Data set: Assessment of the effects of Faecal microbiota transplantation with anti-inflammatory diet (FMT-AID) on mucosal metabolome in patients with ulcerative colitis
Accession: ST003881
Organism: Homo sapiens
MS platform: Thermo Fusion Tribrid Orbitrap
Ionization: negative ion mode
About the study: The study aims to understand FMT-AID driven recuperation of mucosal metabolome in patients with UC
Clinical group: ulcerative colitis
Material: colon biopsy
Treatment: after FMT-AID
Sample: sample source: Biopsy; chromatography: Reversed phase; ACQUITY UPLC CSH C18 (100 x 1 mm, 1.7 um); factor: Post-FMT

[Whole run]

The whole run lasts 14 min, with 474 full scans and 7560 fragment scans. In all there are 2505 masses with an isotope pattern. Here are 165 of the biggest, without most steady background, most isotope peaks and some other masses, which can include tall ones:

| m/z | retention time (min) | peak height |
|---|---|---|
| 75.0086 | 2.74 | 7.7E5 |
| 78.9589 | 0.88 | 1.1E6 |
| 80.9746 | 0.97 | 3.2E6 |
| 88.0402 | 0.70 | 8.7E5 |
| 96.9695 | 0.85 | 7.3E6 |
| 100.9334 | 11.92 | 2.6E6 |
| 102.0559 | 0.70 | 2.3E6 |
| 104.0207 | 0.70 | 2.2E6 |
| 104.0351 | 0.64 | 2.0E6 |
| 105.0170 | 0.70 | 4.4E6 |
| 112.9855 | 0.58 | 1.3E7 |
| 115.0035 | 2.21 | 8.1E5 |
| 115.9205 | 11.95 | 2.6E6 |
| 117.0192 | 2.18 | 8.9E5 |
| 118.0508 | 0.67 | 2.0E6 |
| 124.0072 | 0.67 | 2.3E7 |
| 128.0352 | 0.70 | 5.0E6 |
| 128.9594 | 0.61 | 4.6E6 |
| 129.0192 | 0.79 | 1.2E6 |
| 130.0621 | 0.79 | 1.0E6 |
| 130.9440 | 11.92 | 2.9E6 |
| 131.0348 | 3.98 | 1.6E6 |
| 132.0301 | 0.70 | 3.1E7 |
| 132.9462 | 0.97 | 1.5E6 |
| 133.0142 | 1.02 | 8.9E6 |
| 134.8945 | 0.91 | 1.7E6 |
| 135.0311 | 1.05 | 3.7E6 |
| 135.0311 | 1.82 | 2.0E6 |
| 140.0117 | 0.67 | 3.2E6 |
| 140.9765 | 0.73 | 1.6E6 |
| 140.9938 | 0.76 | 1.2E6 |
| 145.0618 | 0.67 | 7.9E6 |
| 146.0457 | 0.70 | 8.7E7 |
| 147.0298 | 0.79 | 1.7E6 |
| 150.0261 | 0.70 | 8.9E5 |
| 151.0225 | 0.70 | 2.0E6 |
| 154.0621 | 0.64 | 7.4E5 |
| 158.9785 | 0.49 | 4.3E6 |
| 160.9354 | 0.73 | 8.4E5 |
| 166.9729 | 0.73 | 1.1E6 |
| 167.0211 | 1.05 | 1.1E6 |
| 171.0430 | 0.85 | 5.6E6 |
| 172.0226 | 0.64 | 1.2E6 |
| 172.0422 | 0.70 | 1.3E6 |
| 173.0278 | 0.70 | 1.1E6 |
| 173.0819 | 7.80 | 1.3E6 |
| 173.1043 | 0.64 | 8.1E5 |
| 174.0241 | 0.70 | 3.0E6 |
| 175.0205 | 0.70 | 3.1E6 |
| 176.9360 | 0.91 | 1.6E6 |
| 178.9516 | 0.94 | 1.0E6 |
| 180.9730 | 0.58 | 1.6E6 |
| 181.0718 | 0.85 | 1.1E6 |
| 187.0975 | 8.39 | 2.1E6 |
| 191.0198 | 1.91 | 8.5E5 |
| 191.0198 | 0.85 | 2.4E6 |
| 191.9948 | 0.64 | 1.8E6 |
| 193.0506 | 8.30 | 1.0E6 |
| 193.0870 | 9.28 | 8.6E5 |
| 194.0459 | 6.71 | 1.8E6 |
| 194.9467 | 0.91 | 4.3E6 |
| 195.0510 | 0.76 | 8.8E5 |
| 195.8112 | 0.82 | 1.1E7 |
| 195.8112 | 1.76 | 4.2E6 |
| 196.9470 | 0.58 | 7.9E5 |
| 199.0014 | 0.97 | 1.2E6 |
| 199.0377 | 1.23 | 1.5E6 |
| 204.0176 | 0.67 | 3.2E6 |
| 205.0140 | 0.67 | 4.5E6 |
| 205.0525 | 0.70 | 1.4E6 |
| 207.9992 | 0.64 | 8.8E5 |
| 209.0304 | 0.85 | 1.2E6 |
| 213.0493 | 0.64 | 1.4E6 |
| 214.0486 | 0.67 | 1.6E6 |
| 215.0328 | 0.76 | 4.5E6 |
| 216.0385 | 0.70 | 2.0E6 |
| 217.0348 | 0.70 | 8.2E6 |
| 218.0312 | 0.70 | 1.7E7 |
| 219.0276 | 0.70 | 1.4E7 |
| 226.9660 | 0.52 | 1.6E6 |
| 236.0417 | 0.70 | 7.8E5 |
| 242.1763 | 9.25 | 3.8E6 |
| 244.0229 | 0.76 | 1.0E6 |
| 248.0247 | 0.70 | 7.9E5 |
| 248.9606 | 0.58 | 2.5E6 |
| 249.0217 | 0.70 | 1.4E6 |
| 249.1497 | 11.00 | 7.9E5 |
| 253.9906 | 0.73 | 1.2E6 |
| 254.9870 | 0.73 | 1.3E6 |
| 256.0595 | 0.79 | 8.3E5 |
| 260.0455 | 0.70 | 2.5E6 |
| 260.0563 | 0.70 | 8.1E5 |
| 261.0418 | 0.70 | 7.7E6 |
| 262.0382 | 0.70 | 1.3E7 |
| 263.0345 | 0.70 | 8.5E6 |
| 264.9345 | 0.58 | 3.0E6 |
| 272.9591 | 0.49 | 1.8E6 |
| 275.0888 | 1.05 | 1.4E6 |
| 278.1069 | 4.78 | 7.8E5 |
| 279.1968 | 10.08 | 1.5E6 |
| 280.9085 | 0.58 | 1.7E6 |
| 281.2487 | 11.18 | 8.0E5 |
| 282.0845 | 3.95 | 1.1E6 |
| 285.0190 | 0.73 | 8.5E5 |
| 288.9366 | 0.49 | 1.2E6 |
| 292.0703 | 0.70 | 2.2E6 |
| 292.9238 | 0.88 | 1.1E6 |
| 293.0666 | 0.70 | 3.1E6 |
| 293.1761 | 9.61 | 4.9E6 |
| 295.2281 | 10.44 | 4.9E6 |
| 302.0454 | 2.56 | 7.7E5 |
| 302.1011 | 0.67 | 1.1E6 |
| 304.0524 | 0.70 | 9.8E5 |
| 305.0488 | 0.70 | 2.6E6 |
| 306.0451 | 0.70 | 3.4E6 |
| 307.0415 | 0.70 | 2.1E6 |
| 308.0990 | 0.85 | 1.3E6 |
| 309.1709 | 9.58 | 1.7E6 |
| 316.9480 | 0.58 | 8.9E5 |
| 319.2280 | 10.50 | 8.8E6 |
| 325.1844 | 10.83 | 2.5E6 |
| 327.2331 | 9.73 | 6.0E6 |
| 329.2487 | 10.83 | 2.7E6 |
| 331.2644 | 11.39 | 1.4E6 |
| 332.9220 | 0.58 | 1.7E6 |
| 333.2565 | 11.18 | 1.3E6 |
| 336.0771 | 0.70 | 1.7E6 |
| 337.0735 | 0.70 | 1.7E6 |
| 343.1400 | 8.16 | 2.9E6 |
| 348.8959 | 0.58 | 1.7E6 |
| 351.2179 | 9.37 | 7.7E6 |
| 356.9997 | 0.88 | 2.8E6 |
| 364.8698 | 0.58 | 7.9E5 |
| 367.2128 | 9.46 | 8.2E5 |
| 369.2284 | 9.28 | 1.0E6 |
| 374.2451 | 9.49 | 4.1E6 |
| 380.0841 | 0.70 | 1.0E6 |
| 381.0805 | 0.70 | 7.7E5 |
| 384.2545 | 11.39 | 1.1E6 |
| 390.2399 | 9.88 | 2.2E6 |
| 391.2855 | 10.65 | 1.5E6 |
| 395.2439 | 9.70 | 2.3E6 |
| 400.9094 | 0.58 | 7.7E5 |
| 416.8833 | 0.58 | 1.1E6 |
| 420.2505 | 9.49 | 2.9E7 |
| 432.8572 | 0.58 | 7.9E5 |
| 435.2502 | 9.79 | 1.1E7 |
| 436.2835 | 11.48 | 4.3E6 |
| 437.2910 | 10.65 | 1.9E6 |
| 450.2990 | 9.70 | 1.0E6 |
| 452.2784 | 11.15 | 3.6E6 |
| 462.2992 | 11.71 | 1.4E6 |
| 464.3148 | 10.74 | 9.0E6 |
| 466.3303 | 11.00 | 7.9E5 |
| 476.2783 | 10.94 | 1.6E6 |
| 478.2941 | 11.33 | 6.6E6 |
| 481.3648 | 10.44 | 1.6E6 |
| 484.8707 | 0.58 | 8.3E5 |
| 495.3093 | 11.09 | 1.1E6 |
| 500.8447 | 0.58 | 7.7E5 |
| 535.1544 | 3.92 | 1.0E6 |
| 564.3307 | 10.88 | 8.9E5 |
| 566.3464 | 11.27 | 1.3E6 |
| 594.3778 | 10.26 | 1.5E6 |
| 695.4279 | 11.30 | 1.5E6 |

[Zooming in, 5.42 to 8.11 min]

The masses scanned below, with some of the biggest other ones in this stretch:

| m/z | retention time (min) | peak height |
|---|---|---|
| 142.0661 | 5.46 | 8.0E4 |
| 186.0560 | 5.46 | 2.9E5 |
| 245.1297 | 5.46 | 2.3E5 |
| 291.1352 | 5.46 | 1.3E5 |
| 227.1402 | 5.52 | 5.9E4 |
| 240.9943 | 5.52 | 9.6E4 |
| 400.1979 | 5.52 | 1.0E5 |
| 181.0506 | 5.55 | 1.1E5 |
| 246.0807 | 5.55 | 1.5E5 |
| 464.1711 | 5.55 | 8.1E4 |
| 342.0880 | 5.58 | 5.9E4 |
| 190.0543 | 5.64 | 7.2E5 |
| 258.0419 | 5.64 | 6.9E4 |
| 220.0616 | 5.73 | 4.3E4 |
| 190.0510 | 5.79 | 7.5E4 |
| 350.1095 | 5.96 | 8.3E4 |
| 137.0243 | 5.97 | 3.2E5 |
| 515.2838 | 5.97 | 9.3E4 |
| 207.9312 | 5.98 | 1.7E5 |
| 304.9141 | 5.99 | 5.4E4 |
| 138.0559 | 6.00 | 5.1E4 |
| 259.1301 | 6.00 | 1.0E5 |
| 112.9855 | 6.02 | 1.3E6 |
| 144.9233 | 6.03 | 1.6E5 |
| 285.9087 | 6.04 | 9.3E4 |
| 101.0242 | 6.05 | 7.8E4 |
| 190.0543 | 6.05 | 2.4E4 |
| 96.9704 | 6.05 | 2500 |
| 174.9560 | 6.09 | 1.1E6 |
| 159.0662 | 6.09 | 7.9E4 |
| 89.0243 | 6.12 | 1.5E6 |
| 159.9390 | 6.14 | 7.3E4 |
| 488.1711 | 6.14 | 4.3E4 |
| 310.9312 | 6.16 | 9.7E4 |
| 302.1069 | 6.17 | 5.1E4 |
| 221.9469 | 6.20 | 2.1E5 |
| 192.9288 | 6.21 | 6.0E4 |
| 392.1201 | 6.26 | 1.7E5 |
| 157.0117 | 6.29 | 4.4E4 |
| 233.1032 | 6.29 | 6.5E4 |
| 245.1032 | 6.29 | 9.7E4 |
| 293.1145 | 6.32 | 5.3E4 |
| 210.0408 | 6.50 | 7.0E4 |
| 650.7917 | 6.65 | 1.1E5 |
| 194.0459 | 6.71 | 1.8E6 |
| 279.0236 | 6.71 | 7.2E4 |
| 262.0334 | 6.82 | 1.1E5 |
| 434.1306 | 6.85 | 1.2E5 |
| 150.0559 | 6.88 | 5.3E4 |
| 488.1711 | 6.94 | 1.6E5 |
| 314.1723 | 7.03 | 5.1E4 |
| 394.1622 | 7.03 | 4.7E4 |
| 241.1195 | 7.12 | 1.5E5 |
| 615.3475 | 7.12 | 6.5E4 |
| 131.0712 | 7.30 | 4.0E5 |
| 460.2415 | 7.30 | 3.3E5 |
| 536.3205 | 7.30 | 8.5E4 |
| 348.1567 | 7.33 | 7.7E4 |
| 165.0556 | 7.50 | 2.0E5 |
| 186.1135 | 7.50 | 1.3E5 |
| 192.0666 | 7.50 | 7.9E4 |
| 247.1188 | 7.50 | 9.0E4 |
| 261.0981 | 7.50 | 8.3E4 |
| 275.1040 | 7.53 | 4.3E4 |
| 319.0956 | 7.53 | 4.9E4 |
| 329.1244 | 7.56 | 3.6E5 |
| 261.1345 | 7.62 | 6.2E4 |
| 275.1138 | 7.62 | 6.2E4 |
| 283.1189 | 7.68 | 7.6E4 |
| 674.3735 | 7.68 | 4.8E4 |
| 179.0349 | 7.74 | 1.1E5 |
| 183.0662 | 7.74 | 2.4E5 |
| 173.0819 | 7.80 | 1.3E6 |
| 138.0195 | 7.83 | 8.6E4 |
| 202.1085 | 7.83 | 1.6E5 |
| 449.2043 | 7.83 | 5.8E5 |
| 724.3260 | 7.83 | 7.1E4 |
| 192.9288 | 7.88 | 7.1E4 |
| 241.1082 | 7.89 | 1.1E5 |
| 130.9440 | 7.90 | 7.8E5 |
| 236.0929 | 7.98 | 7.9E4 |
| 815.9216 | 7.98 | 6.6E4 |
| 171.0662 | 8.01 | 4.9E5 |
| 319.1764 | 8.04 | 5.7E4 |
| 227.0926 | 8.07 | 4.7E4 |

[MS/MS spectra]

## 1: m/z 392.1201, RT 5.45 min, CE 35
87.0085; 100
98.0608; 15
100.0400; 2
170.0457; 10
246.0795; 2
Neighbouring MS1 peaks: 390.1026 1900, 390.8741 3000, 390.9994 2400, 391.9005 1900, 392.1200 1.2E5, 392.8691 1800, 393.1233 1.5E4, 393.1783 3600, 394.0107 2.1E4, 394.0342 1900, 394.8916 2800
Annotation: Ion C15H22NO11-, likely [M-H]- of C15H23NO11; structure open. Confidence 0.91.
Peaks:
87.0085 C3H3O3-
98.0608 C5H8NO-
170.0457 C7H8NO4-
Candidates for C15H23NO11 [M-H]-, with the chance of each:
CC(=O)NC1C(O)CC(O)(C(=O)O)OC1C(O)C(COC(C)=O)OC(C)=O (18%)
CC(=O)NC1C(O)CC(O)(C(=O)O)OC1C(OC(C)=O)C(O)COC(C)=O (12%)
CC(=O)NC(C(O)CC(=O)C(=O)O)C(O)C(OC(C)=O)C(O)COC(C)=O (3%)
none of these (67%)

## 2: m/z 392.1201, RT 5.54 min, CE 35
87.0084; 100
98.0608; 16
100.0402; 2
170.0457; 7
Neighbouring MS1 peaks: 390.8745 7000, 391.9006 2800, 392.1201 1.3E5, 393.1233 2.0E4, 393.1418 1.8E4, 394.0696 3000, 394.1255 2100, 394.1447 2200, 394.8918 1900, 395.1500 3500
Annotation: Ion C15H22NO11-, likely [M-H]- of C15H23NO11; structure open. Confidence 0.92.
Peaks:
87.0084 C3H3O3-
98.0608 C5H8NO-
170.0457 C7H8NO4-
Candidates for C15H23NO11 [M-H]-, with the chance of each:
CC(=O)NC1C(O)CC(O)(C(=O)O)OC1C(O)C(COC(C)=O)OC(C)=O (18%)
CC(=O)NC1C(O)CC(O)(C(=O)O)OC1C(OC(C)=O)C(O)COC(C)=O (12%)
CC(=O)NC(C(O)CC(=O)C(=O)O)C(O)C(OC(C)=O)C(O)COC(C)=O (3%)
none of these (67%)

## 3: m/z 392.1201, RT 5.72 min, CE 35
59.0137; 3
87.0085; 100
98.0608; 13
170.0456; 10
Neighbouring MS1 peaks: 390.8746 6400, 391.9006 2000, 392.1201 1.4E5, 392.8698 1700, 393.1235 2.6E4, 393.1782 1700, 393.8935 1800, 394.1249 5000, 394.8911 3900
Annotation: Ion C15H22NO11-, likely [M-H]- of C15H23NO11; structure open. Confidence 0.92. Class: Organooxygen compounds.
Peaks:
87.0085 C3H3O3-
98.0608 C5H8NO-
170.0456 C7H8NO4-
Candidates for C15H23NO11 [M-H]-, with the chance of each:
CC(=O)NC1C(O)CC(O)(C(=O)O)OC1C(O)C(COC(C)=O)OC(C)=O (18%)
CC(=O)NC1C(O)CC(O)(C(=O)O)OC1C(OC(C)=O)C(O)COC(C)=O (12%)
CC(=O)NC(C(O)CC(=O)C(=O)O)C(O)C(OC(C)=O)C(O)COC(C)=O (3%)
none of these (67%)

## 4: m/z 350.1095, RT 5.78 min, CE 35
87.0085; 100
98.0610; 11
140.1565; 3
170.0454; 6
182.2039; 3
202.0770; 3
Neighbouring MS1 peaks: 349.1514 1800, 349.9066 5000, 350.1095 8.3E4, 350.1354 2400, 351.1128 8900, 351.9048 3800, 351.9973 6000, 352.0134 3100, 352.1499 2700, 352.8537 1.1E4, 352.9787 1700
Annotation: Ion C13H20NO10-, likely [M-H]- of C13H21NO10; structure open. Confidence 0.95.
Peaks:
87.0085 C3H3O3-
98.0610 C5H8NO-
170.0454 C7H8NO4-
Candidates for C13H21NO10 [M-H]-, with the chance of each:
N-Acetyl-9-O-acetylneuraminic acid, CC(=O)NC1C(O)CC(O)(C(=O)O)OC1C(O)C(O)COC(C)=O (47%)
7-O-Acetyl-N-acetylneuraminic acid, CC(=O)NC1C(O)CC(O)(C(=O)O)OC1C(OC(C)=O)C(O)CO (10%)
CC(=O)NC(C(O)CC(=O)C(=O)O)C(O)C(O)C(O)COC(C)=O (5%)
CC(=O)NC1C(O)CC(O)(C(=O)O)OC1C(O)C(CO)OC(C)=O (4%)
CC(=O)NC1C(OC(C)=O)CC(O)(C(=O)O)OC1C(O)C(O)CO (3%)
none of these (31%)

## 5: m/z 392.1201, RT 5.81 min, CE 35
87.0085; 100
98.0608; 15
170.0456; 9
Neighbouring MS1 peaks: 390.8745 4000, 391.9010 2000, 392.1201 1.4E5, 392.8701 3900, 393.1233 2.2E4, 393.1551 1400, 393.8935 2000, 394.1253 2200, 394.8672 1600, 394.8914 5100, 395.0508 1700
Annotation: Ion C15H22NO11-, likely [M-H]- of C15H23NO11; structure open. Confidence 0.92.
Peaks:
87.0085 C3H3O3-
98.0608 C5H8NO-
170.0456 C7H8NO4-
Candidates for C15H23NO11 [M-H]-, with the chance of each:
CC(=O)NC1C(O)CC(O)(C(=O)O)OC1C(O)C(COC(C)=O)OC(C)=O (18%)
CC(=O)NC1C(O)CC(O)(C(=O)O)OC1C(OC(C)=O)C(O)COC(C)=O (12%)
CC(=O)NC(C(O)CC(=O)C(=O)O)C(O)C(OC(C)=O)C(O)COC(C)=O (3%)
none of these (67%)

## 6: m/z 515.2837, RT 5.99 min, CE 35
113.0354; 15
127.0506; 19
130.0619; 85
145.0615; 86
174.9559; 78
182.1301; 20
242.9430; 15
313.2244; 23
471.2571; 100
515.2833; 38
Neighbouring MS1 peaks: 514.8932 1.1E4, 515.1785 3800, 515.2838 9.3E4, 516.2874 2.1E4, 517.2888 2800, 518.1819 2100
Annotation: Ion C22H39N6O8-, likely [M-H]- of C22H40N6O8; structure open. Confidence 0.96.
Peaks:
113.0354 C4H5N2O2-
127.0506 C5H7N2O2-
130.0619 C4H8N3O2-
145.0615 C5H9N2O3-
182.1301 C9H16N3O-
313.2244 C15H29N4O3-
471.2571 C20H35N6O7- (loss of C2H4O)
515.2833 precursor

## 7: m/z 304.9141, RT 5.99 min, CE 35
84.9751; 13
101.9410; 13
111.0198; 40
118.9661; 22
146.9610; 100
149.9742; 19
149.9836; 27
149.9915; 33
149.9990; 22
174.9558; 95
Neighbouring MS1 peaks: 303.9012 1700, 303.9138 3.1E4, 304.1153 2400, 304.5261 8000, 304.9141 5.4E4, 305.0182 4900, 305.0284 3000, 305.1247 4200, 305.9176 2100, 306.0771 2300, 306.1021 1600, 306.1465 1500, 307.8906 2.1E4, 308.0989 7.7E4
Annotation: Likely inorganic or metal-containing ion. Confidence 0.80.

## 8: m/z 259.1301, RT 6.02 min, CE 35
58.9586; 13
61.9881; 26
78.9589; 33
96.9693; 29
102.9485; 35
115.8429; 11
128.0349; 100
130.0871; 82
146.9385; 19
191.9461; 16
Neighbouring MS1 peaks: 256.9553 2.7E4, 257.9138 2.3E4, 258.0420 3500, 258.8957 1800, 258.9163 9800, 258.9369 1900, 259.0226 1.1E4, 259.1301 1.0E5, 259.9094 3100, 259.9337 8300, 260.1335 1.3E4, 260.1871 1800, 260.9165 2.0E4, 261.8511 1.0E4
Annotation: The ion is C11H19N2O5-. Confidence 0.98. Class: Carboxylic acids and derivatives. A better scan would help confirm this.
Peaks:
128.0349 C5H6NO3-
130.0871 C6H12NO2-

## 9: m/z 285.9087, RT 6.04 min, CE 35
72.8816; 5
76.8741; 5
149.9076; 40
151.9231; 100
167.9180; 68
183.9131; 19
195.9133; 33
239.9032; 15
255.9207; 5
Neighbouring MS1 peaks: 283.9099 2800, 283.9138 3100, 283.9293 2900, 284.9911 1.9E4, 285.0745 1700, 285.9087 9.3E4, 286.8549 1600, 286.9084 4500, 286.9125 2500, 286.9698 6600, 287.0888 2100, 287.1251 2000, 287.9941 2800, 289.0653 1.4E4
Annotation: Likely inorganic or metal-containing ion. Confidence 0.80.

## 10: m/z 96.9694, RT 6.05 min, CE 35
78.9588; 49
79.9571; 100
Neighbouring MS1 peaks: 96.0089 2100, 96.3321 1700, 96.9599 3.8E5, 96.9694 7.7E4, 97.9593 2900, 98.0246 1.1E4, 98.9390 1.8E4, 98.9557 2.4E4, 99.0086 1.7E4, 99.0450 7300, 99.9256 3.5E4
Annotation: Likely inorganic or metal-containing ion. Confidence 0.65. The spectrum may be mixed.

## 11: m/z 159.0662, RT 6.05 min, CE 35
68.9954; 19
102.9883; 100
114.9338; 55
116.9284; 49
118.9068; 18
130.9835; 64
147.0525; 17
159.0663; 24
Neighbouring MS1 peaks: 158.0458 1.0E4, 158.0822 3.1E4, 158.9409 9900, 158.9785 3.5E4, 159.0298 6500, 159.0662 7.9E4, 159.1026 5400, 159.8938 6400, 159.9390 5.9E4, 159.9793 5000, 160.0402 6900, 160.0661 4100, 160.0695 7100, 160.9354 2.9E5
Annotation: Ion formula probably C7H11O4-. A better scan would help confirm this. Some main peaks are unassigned, so the spectrum may be mixed.

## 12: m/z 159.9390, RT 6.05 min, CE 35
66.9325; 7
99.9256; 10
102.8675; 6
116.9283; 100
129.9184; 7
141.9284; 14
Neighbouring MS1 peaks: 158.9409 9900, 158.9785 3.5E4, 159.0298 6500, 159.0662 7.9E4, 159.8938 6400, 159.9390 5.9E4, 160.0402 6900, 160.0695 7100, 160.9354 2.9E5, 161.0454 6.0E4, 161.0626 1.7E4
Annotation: Likely inorganic or metal-containing ion. Confidence 0.80.

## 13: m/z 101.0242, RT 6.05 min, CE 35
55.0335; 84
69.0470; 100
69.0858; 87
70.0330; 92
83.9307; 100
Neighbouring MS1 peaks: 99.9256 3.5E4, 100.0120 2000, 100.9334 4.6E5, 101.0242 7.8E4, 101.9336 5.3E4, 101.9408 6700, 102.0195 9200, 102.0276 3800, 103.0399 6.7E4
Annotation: Ion formula probably C4H5O3-. Possibly formed in the source. The spectrum may be mixed.

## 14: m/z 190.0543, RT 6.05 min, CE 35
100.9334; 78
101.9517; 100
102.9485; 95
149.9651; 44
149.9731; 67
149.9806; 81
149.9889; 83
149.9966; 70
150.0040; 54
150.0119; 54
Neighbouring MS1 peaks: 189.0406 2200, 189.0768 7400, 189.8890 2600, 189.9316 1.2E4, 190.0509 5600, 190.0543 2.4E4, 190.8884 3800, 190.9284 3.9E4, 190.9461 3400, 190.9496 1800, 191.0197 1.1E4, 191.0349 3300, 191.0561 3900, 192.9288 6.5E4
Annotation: The ion is C7H12NO3S-. A better scan would help confirm this. Some main peaks are unassigned, so the spectrum may be mixed.

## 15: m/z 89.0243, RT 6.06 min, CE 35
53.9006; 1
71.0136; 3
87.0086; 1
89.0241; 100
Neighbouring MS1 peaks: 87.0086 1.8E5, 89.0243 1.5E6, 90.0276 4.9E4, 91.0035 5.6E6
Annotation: Ion formula probably C3H5O3-. Confidence 0.62.
Peaks:
71.0136 C3H3O2- (loss of H2O)
89.0241 precursor
Candidates for C3H6O3 [M-H]-, with the chance of each:
1,1-dihydroxypropan-2-one, CC(=O)C(O)O (28%)
Dihydroxyacetone, O=C(CO)CO (6%)
none of these (66%)

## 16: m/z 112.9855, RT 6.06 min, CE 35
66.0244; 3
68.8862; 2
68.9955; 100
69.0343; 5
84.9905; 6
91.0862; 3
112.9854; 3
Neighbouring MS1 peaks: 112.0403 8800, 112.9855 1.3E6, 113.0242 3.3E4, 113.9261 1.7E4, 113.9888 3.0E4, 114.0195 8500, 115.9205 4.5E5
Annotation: Likely Trifluoroacetic acid, O=C(O)C(F)(F)F (C2HF3O2, [M-H]-). Confidence 0.81.
Peaks:
68.9955 CF3- (loss of CO2)
84.9905 CF3O- (loss of CO)
112.9854 precursor
Candidates for C2HF3O2 [M-H]-, with the chance of each:
Trifluoroacetic acid, O=C(O)C(F)(F)F (81%)
none of these (19%)

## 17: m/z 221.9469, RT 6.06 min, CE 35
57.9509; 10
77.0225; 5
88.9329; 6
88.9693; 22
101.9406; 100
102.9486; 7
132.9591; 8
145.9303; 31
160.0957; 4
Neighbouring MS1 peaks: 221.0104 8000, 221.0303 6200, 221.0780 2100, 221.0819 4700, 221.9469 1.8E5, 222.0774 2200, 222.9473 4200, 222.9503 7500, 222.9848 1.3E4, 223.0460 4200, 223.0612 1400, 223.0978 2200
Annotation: Likely inorganic or metal-containing ion. Confidence 0.80.

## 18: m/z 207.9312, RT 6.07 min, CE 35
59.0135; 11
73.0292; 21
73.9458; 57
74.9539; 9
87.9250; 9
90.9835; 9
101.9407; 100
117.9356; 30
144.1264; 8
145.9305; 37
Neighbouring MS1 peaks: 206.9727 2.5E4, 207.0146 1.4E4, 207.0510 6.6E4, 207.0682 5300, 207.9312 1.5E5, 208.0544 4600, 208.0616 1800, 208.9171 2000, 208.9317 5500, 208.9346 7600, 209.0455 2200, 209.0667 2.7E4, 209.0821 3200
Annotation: Likely inorganic or metal-containing ion. Confidence 0.80.

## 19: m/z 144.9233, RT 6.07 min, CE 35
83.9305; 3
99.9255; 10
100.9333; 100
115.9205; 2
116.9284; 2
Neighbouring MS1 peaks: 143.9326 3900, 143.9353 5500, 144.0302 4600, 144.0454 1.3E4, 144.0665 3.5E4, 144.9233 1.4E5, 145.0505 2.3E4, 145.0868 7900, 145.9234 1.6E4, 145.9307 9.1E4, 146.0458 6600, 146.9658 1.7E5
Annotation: Likely inorganic or metal-containing ion. Confidence 0.80.

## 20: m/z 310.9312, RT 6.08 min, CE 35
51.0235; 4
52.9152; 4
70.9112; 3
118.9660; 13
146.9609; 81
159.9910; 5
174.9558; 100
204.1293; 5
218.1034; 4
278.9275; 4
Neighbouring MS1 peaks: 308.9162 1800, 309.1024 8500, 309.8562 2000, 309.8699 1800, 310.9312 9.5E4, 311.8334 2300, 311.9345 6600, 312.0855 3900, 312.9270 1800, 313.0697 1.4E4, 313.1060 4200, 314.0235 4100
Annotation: Likely inorganic or metal-containing ion. Confidence 0.80.

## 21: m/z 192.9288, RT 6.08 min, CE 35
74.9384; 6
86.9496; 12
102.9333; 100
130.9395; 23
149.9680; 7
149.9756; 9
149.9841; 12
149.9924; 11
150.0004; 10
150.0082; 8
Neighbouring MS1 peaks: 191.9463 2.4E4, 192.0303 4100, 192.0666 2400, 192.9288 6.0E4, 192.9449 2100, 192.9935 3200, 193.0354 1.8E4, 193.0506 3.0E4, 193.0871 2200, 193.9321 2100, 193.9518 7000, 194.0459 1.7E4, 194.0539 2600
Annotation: Likely inorganic or metal-containing ion. Confidence 0.80.

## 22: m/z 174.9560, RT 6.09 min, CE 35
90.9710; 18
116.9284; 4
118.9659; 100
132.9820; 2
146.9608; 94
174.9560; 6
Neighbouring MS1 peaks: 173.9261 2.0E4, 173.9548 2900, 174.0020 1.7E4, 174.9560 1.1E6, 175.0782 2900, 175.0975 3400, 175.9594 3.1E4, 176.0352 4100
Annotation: Likely calcium adduct ion: CaC3H3O6-. Confidence 0.89.

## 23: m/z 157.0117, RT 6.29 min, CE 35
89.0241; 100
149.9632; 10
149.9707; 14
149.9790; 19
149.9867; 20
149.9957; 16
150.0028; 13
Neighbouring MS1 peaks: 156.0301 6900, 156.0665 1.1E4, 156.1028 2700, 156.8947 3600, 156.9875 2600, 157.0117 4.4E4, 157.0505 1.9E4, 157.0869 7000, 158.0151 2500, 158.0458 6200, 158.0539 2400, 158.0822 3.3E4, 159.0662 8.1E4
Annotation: The ion is C4H6NaO5-. Another ion of the same compound would help confirm this. Confidence 0.97.
Peaks:
89.0241 C3H5O3- (loss of CHNaO2)

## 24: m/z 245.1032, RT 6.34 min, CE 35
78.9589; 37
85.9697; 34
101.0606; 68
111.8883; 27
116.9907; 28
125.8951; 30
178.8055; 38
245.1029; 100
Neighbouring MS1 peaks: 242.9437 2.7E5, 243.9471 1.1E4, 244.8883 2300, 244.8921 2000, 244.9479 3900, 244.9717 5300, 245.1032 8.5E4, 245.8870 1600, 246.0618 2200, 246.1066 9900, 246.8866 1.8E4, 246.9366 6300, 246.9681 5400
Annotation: Ion formula probably C11H17O6-. Some main peaks are unassigned, so the spectrum may be mixed.

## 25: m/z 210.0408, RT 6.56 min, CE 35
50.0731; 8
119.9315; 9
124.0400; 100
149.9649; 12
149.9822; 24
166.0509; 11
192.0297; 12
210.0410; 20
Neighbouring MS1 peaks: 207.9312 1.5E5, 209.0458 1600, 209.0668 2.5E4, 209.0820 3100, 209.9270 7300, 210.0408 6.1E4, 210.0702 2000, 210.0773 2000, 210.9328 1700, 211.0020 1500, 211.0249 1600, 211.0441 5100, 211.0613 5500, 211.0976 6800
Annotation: The ion is C9H8NO5-. A better scan would help confirm this. Confidence 0.97.
Peaks:
124.0400 C6H6NO2- (loss of C3H2O3)
166.0509 C8H8NO3- (loss of CO2)
192.0297 C9H6NO4- (loss of H2O)
210.0410 precursor

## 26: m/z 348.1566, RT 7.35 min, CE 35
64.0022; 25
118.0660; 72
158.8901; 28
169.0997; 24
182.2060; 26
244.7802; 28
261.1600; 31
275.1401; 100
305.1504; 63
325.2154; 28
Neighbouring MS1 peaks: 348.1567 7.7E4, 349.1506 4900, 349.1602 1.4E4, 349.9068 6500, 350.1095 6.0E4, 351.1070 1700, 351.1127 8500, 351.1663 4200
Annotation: Ion formula probably C17H22N3O5-. Another ion of the same compound would help confirm this. Confidence 0.90.
Peaks:
118.0660 C8H8N-
261.1600 C15H21N2O2- (loss of C2HNO3)
275.1401 C15H19N2O3- (loss of C2H3NO2)
305.1504 C16H21N2O4- (loss of HNCO)

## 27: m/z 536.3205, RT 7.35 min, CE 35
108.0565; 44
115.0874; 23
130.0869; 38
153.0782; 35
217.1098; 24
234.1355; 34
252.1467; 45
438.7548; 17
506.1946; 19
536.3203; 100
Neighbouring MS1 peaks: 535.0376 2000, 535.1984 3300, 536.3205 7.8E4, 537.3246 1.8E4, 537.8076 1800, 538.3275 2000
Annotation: Ion C25H42N7O6-, likely [M-H]- of C25H43N7O6; structure open. A better scan would help confirm this. Confidence 0.93.
Peaks:
108.0565 C5H6N3-
115.0874 C5H11N2O-
130.0869 C6H12NO2-
153.0782 C6H9N4O-
217.1098 C11H13N4O-
234.1355 C11H16N5O-
252.1467 C11H18N5O2-
536.3203 precursor

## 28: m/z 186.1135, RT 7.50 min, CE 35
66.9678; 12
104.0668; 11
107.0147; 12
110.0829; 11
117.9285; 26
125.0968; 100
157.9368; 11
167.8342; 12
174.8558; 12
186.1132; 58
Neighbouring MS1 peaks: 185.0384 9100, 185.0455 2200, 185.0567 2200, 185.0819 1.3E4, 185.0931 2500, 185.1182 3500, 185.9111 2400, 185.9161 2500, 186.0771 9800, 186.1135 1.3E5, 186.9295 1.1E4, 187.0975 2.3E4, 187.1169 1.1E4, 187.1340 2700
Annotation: Ion formula probably C9H16NO3-.

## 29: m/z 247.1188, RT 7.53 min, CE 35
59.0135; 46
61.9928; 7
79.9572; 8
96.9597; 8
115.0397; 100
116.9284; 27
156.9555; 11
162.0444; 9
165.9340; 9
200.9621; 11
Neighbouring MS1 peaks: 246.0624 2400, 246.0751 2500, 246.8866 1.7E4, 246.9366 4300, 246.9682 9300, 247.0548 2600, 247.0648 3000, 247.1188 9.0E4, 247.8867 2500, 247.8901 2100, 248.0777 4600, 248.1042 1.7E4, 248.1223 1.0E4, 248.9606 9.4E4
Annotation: The ion is C11H19O6-. A better scan would help confirm this. Confidence 0.95.
Peaks:
59.0135 C2H3O2-
115.0397 C5H7O3-

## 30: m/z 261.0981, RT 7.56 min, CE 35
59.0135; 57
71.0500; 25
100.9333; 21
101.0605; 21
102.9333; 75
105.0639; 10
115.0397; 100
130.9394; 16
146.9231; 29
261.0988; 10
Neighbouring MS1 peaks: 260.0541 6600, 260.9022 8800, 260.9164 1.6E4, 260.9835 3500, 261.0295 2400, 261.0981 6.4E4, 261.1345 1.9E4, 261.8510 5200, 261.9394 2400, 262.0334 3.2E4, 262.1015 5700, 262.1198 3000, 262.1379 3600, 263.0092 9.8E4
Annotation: Ion formula probably C11H17O7-. Confidence 0.78.
Peaks:
59.0135 C2H3O2-
71.0500 C4H7O-
101.0605 C5H9O2-
115.0397 C5H7O3-
261.0988 precursor

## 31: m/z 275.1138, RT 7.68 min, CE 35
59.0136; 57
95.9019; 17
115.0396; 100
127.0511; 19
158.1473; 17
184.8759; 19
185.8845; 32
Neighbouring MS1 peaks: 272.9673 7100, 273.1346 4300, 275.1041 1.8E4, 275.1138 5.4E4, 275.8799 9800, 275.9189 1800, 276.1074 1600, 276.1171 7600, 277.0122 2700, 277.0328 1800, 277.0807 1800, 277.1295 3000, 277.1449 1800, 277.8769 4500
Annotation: Ion formula probably C12H19O7-. Confidence 0.87.
Peaks:
59.0136 C2H3O2-
115.0396 C5H7O3-

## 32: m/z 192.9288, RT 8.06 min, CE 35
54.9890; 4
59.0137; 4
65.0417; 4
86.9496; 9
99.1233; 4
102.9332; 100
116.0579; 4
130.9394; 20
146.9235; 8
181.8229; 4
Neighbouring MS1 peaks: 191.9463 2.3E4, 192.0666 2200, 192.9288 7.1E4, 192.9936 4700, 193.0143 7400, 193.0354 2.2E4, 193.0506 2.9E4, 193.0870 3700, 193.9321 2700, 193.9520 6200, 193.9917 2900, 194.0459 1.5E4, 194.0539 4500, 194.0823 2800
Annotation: Likely inorganic or metal-containing ion. Confidence 0.80.

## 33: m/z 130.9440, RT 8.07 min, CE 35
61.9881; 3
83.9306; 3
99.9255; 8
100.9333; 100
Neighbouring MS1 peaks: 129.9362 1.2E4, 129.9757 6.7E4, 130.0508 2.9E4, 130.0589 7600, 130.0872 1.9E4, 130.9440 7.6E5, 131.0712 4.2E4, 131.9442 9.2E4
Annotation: Likely inorganic or metal-containing ion. Confidence 0.80.

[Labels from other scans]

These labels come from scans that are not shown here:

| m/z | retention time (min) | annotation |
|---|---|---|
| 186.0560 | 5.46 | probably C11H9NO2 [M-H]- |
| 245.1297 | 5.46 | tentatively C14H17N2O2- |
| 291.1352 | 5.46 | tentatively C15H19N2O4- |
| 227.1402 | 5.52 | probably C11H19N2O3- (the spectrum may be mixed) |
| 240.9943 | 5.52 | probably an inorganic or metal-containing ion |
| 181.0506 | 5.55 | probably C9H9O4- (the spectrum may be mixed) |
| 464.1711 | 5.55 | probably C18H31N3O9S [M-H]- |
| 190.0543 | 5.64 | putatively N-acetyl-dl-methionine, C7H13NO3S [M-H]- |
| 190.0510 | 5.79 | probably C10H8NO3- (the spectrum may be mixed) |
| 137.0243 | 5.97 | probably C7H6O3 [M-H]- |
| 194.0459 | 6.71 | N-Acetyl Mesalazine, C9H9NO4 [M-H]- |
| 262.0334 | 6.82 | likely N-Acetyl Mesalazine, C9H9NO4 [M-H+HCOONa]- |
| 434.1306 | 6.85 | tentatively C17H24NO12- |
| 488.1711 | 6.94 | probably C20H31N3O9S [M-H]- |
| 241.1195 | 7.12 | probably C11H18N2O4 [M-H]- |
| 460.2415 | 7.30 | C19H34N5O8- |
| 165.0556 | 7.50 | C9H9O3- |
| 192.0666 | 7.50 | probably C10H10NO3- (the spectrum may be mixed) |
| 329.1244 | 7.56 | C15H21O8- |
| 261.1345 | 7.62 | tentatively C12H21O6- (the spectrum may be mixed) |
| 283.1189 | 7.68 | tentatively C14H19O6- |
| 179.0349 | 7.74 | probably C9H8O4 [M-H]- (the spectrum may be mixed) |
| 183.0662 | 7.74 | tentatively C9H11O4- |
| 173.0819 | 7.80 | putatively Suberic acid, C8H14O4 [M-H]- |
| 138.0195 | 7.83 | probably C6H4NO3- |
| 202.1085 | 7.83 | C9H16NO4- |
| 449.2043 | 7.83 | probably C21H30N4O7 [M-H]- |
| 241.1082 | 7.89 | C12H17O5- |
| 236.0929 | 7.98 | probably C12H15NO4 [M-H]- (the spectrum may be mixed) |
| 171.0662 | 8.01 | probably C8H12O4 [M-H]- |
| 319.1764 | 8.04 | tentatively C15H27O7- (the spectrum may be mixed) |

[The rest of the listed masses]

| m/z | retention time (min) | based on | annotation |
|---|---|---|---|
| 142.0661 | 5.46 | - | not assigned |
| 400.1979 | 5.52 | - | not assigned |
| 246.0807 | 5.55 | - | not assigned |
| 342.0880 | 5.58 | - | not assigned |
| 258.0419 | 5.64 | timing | probably [M-H+HCOONa]- of the molecule that gives 190.0543 (putatively N-acetyl-dl-methionine) |
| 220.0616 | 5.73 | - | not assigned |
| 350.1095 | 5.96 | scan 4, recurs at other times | probably C13H21NO10 [M-H]- (perhaps background, or a peak's tail) |
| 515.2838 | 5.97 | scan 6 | probably C22H40N6O8 [M-H]- |
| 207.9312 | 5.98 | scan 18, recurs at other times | probably an inorganic or metal-containing ion (perhaps background, or a peak's tail) |
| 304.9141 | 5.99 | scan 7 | probably an inorganic or metal-containing ion |
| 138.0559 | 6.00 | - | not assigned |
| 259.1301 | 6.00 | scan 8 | probably C11H19N2O5- |
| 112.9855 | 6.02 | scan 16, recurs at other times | likely Trifluoroacetic acid, C2HF3O2 [M-H]-, usually a lab contaminant (perhaps background, or a peak's tail) |
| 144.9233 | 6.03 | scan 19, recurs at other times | probably an inorganic or metal-containing ion (perhaps background, or a peak's tail) |
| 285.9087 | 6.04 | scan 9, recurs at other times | probably an inorganic or metal-containing ion (perhaps background, or a peak's tail) |
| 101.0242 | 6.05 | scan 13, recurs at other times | tentatively C4H5O3- (the spectrum may be mixed) (perhaps background, or a peak's tail) |
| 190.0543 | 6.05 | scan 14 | probably C7H12NO3S- (the spectrum may be mixed) |
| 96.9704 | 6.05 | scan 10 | probably an inorganic or metal-containing ion |
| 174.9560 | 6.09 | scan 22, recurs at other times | probably a calcium adduct ion (perhaps background, or a peak's tail) |
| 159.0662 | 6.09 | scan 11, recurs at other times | tentatively C7H11O4- (the spectrum may be mixed) (perhaps background, or a peak's tail) |
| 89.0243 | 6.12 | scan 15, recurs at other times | tentatively C3H5O3- (perhaps background, or a peak's tail) |
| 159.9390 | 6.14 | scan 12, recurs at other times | probably an inorganic or metal-containing ion (perhaps background, or a peak's tail) |
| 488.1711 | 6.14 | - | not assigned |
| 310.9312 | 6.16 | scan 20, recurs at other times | probably an inorganic or metal-containing ion (perhaps background, or a peak's tail) |
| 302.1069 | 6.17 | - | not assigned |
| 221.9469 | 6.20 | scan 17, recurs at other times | probably an inorganic or metal-containing ion (perhaps background, or a peak's tail) |
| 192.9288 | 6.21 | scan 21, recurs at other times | probably an inorganic or metal-containing ion (perhaps background, or a peak's tail) |
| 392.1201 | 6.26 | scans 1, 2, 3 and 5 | probably C15H23NO11 [M-H]- |
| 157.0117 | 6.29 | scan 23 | probably C4H6NaO5- |
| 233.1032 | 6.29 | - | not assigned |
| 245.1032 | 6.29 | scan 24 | tentatively C11H17O6- (the spectrum may be mixed) |
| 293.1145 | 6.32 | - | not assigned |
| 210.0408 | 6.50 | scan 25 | probably C9H8NO5- |
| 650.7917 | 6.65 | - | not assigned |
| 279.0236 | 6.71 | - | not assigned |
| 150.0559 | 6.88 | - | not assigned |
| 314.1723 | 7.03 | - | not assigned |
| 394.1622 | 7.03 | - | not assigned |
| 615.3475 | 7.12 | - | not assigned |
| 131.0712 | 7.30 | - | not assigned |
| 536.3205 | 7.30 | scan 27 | probably C25H43N7O6 [M-H]- |
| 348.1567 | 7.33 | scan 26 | tentatively C17H22N3O5- |
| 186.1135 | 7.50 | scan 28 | tentatively C9H16NO3- |
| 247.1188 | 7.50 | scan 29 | probably C11H19O6- |
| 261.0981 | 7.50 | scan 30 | tentatively C11H17O7- |
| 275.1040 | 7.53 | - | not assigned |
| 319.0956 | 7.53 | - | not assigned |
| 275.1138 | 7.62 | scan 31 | tentatively C12H19O7- |
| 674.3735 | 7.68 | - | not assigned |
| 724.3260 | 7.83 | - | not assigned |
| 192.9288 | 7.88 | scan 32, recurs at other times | probably an inorganic or metal-containing ion (perhaps background, or a peak's tail) |
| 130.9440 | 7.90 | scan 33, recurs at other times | probably an inorganic or metal-containing ion (perhaps background, or a peak's tail) |
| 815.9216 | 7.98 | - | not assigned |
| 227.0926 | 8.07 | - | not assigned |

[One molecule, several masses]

- At 5.64 min, 2 masses probably come from one molecule, putatively N-acetyl-dl-methionine (C7H13NO3S): 190.0543 [M-H]- and 258.0419 [M-H+HCOONa]-.